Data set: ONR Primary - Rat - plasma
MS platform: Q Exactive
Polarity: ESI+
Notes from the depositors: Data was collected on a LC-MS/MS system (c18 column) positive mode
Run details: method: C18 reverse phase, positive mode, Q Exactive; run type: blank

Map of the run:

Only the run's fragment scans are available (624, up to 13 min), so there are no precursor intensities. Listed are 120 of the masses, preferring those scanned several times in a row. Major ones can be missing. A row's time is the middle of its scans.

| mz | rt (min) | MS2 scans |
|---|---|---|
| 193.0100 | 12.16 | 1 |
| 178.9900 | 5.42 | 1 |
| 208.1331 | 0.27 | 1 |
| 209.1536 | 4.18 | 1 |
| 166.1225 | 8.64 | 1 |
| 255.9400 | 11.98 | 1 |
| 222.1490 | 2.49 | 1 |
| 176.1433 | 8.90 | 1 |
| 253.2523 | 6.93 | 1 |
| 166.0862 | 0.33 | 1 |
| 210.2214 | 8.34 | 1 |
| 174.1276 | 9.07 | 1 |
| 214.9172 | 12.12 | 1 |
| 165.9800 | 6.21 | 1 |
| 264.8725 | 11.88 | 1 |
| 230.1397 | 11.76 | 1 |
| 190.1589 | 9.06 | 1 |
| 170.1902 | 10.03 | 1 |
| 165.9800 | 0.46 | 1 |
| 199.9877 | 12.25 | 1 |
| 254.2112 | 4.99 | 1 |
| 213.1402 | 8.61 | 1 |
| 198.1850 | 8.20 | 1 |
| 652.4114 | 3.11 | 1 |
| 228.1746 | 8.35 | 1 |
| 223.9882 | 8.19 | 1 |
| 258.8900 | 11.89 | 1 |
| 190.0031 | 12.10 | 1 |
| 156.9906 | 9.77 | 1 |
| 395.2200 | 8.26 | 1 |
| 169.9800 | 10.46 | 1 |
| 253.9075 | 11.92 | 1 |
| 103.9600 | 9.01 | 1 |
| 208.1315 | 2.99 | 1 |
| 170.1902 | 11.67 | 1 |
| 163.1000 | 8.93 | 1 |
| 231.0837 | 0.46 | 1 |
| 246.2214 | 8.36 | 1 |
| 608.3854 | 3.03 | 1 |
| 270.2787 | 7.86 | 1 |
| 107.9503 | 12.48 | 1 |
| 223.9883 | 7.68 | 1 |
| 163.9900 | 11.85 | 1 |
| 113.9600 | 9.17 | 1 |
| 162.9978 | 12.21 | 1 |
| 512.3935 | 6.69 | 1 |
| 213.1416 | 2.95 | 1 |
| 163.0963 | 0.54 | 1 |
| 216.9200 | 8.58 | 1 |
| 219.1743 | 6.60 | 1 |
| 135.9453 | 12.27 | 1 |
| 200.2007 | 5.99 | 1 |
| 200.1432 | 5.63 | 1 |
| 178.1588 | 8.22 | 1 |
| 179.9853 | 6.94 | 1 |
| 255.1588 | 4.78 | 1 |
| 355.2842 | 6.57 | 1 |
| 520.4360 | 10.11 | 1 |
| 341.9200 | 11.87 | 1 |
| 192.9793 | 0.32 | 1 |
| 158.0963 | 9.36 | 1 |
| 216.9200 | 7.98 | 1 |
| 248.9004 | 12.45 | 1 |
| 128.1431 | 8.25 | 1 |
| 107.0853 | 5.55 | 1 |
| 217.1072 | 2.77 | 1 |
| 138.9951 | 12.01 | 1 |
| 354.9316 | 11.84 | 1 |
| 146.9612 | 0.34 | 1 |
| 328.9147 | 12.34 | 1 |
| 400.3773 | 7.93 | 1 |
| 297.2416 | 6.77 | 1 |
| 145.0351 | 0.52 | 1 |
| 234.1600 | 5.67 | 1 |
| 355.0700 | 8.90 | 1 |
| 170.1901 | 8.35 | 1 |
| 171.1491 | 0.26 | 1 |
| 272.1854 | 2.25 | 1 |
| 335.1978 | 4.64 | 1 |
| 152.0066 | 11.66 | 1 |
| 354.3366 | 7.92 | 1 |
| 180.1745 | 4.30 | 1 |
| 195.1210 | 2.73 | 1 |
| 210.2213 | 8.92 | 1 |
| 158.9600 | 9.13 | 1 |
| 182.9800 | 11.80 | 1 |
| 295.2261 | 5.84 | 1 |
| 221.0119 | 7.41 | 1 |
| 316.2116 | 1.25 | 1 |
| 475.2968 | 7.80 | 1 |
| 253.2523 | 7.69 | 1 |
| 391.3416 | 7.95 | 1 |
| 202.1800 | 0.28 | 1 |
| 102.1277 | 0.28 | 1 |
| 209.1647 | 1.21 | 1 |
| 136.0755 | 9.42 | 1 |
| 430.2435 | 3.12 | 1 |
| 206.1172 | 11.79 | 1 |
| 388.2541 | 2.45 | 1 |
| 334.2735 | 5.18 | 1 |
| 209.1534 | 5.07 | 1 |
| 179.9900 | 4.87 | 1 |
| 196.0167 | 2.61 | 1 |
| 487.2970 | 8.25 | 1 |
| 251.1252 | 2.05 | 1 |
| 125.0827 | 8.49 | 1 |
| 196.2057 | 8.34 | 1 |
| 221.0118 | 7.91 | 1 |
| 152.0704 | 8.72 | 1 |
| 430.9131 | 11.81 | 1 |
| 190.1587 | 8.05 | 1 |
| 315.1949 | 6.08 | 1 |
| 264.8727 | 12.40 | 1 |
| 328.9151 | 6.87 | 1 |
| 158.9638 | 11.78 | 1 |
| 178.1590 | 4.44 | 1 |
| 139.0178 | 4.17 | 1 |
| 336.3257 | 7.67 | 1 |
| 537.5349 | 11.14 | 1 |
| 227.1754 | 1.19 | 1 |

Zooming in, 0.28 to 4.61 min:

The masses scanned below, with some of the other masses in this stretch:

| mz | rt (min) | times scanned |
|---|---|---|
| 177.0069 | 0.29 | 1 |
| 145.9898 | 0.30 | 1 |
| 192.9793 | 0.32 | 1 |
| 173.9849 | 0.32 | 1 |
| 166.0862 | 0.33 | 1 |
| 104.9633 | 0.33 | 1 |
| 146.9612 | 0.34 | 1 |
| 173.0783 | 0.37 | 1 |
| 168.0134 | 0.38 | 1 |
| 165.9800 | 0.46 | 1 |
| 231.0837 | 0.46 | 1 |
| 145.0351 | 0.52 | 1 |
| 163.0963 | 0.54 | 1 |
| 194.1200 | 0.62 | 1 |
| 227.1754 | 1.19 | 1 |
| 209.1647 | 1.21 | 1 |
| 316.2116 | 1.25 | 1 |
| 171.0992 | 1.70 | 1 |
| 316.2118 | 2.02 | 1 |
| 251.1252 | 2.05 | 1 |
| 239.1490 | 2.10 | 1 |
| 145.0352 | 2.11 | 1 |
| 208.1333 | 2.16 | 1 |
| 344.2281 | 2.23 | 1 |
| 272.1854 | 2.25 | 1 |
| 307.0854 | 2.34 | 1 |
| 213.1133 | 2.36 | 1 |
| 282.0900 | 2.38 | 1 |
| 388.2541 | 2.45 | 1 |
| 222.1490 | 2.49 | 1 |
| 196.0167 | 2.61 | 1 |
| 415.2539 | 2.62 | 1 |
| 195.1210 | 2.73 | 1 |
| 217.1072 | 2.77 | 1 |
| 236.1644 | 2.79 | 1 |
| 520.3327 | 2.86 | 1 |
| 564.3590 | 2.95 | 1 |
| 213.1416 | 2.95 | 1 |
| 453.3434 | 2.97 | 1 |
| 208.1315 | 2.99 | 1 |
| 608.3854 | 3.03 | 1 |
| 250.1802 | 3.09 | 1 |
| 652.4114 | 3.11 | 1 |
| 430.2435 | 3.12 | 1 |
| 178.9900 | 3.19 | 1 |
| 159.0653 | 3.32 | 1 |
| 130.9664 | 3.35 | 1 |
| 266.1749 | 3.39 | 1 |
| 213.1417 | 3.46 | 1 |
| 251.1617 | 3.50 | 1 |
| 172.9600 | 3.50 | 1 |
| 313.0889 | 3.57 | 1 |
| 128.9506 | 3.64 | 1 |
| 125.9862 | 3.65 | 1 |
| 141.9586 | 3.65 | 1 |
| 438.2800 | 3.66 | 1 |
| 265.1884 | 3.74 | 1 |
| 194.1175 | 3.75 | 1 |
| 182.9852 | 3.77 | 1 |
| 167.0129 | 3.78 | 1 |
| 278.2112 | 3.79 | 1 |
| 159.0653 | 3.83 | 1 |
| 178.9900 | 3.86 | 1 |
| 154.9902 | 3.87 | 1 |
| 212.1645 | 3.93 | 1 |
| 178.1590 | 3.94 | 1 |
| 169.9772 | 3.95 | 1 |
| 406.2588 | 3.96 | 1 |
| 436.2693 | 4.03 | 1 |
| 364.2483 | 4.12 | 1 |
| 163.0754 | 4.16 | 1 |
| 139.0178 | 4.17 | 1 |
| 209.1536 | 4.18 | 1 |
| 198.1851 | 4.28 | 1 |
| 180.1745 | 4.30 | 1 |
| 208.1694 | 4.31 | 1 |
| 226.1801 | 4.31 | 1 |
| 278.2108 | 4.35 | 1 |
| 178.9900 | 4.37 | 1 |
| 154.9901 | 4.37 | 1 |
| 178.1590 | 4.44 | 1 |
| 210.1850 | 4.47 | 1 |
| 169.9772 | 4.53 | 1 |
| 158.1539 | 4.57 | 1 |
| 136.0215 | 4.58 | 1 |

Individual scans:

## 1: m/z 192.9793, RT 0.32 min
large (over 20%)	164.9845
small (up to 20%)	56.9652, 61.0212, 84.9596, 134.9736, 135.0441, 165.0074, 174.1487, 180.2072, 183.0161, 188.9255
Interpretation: Mass differences fit CO to 164.9845.

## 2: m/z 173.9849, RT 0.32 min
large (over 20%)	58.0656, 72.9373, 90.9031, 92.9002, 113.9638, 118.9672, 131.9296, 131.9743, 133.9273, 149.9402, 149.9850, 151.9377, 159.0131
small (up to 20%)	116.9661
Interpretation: Likely inorganic or metal-containing ion. Confidence 0.80.

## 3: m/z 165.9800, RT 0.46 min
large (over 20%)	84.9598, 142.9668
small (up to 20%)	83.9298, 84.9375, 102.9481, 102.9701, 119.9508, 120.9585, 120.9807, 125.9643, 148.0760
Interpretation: Likely inorganic or metal-containing ion. Confidence 0.80.

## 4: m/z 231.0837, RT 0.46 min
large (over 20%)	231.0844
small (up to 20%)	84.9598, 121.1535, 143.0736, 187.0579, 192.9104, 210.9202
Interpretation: The ion is C8H16NaO6+. This ion alone may not settle the call.

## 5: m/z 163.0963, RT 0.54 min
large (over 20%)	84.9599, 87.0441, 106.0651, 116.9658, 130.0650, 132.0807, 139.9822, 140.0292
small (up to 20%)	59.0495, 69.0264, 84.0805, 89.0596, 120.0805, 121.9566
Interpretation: Unknown.

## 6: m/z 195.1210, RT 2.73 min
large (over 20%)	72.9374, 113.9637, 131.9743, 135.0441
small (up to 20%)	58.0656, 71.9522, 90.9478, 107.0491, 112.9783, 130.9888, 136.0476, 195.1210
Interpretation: Tentative composition C11H16NO2+. The selected precursor is its M+1 isotope peak.

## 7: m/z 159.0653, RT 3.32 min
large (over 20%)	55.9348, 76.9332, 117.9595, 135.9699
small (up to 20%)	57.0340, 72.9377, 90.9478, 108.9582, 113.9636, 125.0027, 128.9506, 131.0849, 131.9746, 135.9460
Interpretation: Likely inorganic or metal-containing ion. Confidence 0.80.

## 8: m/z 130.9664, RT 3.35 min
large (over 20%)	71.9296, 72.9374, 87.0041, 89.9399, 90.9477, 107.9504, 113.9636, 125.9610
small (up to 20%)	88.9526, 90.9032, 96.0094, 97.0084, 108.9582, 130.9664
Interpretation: Likely iron adduct ion: FeC2H5NO2+. Confidence 0.97.

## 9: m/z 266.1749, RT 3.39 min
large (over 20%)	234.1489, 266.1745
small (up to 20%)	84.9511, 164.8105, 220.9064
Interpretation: Likely formula C15H23NO3 ([M+H]+, ion C15H24NO3+). Confidence 0.78.
Assigned peaks: 266.1745 = precursor; 234.1489 = C14H20NO2+ loss of CH4O

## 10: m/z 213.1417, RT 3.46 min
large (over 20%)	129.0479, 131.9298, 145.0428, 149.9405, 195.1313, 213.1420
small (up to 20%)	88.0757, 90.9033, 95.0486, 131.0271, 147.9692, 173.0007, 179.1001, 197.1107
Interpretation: Mass differences fit H2O to 195.1313.

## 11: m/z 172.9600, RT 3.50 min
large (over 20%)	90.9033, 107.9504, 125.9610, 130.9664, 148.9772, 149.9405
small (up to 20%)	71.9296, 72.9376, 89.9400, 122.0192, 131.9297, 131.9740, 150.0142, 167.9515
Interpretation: Likely inorganic or metal-containing ion. Confidence 0.80.

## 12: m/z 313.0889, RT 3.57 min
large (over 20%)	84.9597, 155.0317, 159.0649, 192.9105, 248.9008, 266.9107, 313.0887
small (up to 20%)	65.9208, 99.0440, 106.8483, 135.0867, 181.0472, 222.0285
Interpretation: Likely formula C12H18O8 ([M+Na]+, ion C12H18NaO8+).

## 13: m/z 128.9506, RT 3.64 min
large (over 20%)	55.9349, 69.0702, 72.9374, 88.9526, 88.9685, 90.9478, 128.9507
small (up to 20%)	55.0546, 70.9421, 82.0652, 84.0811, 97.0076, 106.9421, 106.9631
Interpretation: Likely iron adduct ion: FeC2H3NO2+. Confidence 0.97.

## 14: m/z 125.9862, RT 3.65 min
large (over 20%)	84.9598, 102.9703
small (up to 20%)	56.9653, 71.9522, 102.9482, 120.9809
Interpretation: Likely calcium adduct ion: CaC3H4NO2+. Confidence 0.65.

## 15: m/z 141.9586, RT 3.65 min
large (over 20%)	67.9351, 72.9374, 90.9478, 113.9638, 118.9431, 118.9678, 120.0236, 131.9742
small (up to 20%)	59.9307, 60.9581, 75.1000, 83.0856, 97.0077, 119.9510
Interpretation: Likely inorganic or metal-containing ion. Confidence 0.80.

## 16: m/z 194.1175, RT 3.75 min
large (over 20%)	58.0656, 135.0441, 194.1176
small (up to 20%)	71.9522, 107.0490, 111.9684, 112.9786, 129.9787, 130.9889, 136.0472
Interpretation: Likely formula C11H16NO2 ([M]+, ion C11H16NO2+). Confidence 0.81.
Candidates for C11H16NO2 [M]+, with the chance of each: (4-carboxyphenyl)methyl-trimethylazanium, C[N+](C)(C)Cc1ccc(C(=O)O)cc1: 0.48; (3-carboxyphenyl)methyl-trimethylazanium, C[N+](C)(C)Cc1cccc(C(=O)O)c1: 0.03; not listed: 0.49
Assigned peaks: 194.1176 = precursor; 135.0441 = C8H7O2+ loss of C3H9N; 107.0490 = C7H7O+ loss of C4H9NO; 58.0656 = C3H8N+ loss of C8H8O2

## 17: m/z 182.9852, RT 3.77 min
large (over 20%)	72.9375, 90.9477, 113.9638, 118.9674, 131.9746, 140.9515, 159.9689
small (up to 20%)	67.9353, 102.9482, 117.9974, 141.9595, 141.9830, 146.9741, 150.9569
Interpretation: Likely inorganic or metal-containing ion. Confidence 0.80.

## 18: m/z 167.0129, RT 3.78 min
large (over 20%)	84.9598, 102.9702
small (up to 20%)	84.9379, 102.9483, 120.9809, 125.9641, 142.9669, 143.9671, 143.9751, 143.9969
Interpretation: Likely inorganic or metal-containing ion. Confidence 0.80.

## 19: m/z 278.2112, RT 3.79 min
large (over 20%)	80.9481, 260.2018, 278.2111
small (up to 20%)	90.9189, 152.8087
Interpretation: Likely formula C17H27NO2 ([M+H]+, ion C17H28NO2+). Confidence 0.73.
Candidates for C17H27NO2 [M+H]+, with the chance of each: CC1CC(O)C23CC4CN(C)CCC4C2C(=O)CC3C1: 0.12; CC1CC2CC(=O)C3CCCN4CCCCC23C4(O)C1: 0.04; not listed: 0.84
Assigned peaks: 278.2111 = precursor; 260.2018 = C17H26NO+ loss of H2O

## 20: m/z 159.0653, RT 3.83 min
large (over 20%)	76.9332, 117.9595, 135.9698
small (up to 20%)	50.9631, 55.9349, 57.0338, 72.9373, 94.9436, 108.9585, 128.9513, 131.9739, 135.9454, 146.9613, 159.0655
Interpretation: Tentative composition C7H11O4+. This scan alone may not settle the call. Much of the strong signal is not assigned to this ion.

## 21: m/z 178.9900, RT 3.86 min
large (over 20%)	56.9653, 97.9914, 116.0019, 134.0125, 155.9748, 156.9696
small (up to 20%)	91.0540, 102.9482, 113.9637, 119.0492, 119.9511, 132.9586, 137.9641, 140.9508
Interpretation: Likely inorganic or metal-containing ion. Confidence 0.80.

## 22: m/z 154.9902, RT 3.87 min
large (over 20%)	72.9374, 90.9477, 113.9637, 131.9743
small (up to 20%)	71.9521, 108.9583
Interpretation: Likely inorganic or metal-containing ion. Confidence 0.80.

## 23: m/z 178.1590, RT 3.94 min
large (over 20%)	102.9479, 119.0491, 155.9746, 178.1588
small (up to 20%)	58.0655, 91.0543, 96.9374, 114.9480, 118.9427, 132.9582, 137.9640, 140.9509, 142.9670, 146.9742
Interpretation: Tentative composition C12H20N+. This spectrum alone may not be enough to confirm it.

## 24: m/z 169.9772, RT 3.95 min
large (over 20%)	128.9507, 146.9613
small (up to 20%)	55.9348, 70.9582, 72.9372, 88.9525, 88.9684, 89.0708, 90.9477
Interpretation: Likely inorganic or metal-containing ion. Confidence 0.80.

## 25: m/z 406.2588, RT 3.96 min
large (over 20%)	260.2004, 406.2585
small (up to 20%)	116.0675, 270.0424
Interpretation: Tentative composition C23H36NO5+. Confidence 0.52.
Assigned peaks: 406.2585 = precursor; 260.2004 = C17H26NO+ loss of C6H10O4

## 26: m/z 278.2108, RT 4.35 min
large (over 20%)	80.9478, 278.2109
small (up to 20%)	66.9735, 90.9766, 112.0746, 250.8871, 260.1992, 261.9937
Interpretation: The ion is C17H28NO2+. This scan alone may not settle the call.

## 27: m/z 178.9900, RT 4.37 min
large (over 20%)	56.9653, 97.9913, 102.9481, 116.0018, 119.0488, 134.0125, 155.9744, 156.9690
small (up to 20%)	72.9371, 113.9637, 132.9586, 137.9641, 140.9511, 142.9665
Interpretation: Likely inorganic or metal-containing ion. Confidence 0.80.

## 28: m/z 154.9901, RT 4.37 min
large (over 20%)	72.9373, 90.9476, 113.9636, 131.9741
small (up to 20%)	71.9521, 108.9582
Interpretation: Likely inorganic or metal-containing ion. Confidence 0.80.

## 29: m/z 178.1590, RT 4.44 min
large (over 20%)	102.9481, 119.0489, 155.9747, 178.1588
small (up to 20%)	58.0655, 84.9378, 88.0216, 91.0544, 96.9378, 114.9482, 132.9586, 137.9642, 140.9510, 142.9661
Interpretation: Tentative composition C12H20N+. This spectrum alone may not be enough to confirm it.

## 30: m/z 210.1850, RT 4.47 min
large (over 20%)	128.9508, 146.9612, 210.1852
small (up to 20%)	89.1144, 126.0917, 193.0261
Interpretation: Likely inorganic or metal-containing ion. Confidence 0.80.

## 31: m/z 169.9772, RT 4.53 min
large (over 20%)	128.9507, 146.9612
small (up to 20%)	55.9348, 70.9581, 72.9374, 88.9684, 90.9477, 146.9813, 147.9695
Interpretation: Likely inorganic or metal-containing ion. Confidence 0.80.

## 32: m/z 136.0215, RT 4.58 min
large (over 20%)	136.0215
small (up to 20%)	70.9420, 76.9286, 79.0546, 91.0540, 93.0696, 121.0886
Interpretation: No confident match or formula.

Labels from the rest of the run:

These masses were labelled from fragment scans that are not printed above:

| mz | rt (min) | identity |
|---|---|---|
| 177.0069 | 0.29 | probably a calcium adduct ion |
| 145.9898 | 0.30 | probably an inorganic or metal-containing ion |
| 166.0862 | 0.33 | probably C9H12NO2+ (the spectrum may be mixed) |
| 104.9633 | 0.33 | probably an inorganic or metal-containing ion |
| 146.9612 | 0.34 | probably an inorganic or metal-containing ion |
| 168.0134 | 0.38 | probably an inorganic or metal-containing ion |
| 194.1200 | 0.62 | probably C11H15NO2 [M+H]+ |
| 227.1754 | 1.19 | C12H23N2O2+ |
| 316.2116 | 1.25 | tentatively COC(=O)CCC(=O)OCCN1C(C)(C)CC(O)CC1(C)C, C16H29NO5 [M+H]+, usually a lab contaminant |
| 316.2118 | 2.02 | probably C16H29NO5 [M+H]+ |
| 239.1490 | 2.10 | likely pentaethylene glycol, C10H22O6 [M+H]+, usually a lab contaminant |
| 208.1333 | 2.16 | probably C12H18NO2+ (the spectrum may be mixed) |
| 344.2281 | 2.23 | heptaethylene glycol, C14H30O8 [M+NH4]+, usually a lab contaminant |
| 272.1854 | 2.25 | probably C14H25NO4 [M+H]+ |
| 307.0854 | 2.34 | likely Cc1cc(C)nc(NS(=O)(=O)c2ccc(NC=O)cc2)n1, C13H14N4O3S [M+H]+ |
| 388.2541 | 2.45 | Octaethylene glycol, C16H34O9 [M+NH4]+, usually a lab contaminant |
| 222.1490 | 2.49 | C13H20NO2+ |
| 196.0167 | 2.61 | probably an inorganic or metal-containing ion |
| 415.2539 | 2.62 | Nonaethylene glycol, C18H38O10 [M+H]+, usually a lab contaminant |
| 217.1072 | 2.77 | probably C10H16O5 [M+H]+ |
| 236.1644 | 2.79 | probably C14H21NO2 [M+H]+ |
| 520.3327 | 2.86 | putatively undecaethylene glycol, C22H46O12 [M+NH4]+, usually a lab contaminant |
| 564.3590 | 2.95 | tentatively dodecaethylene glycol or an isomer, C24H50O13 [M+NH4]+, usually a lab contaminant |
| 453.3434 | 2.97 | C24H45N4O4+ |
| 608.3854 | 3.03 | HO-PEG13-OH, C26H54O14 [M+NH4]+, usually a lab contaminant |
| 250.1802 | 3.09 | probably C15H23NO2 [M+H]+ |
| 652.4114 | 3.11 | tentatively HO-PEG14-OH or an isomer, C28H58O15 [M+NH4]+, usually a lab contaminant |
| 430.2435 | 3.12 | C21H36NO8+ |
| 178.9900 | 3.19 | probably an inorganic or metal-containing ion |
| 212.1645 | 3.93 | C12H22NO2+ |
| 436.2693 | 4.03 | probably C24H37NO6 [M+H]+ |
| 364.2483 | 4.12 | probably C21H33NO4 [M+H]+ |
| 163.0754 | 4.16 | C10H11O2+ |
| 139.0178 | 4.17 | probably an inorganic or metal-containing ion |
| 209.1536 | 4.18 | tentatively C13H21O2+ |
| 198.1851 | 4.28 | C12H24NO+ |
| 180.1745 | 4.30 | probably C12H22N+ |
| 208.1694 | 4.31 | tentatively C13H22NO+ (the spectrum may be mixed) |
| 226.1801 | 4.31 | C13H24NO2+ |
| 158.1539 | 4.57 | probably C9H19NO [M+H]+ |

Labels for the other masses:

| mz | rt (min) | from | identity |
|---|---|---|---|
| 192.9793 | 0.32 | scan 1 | not assigned |
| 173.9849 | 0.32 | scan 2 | probably an inorganic or metal-containing ion |
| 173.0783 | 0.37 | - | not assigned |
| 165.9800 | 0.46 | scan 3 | probably an inorganic or metal-containing ion |
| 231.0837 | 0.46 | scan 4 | probably C8H16NaO6+ |
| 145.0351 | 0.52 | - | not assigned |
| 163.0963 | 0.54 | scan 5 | not assigned |
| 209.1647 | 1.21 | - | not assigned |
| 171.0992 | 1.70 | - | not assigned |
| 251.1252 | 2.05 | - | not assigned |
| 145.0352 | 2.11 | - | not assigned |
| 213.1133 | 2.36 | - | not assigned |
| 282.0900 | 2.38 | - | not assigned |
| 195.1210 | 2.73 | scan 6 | perhaps an isotope peak of C11H16NO2+ |
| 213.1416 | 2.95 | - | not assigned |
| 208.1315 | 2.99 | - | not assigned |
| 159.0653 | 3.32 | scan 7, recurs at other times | probably an inorganic or metal-containing ion (perhaps background, or a peak's tail) |
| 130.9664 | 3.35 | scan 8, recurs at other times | probably an iron adduct ion (perhaps background, or a peak's tail) |
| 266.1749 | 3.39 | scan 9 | probably C15H23NO3 [M+H]+ |
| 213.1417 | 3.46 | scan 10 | not assigned |
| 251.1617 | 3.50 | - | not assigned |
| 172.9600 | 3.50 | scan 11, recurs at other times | probably an inorganic or metal-containing ion (perhaps background, or a peak's tail) |
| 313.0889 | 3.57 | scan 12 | probably C12H18O8 [M+Na]+ |
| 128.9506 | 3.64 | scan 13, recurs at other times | probably an iron adduct ion (perhaps background, or a peak's tail) |
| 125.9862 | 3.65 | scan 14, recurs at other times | probably a calcium adduct ion (perhaps background, or a peak's tail) |
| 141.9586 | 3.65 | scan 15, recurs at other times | probably an inorganic or metal-containing ion (perhaps background, or a peak's tail) |
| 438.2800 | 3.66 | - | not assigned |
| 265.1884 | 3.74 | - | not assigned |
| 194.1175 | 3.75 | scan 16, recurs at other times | probably C11H16NO2 [M]+ (perhaps background, or a peak's tail) |
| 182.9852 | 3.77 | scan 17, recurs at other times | probably an inorganic or metal-containing ion (perhaps background, or a peak's tail) |
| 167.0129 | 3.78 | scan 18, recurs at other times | probably an inorganic or metal-containing ion (perhaps background, or a peak's tail) |
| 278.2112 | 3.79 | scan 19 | probably C17H27NO2 [M+H]+ |
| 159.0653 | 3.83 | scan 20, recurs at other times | tentatively C7H11O4+ (the spectrum may be mixed) (perhaps background, or a peak's tail) |
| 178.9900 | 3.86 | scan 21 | probably an inorganic or metal-containing ion |
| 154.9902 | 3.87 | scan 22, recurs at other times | probably an inorganic or metal-containing ion (perhaps background, or a peak's tail) |
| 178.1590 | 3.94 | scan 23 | tentatively C12H20N+ |
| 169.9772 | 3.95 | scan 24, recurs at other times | probably an inorganic or metal-containing ion (perhaps background, or a peak's tail) |
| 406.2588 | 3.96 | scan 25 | tentatively C23H36NO5+ |
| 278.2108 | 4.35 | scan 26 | probably C17H28NO2+ |
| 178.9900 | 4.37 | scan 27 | probably an inorganic or metal-containing ion |
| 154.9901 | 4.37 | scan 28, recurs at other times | probably an inorganic or metal-containing ion (perhaps background, or a peak's tail) |
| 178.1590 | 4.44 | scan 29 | tentatively C12H20N+ |
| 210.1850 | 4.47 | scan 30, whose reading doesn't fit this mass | not assigned |
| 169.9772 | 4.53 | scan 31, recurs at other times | probably an inorganic or metal-containing ion (perhaps background, or a peak's tail) |
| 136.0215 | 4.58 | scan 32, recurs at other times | not assigned (perhaps background, or a peak's tail) |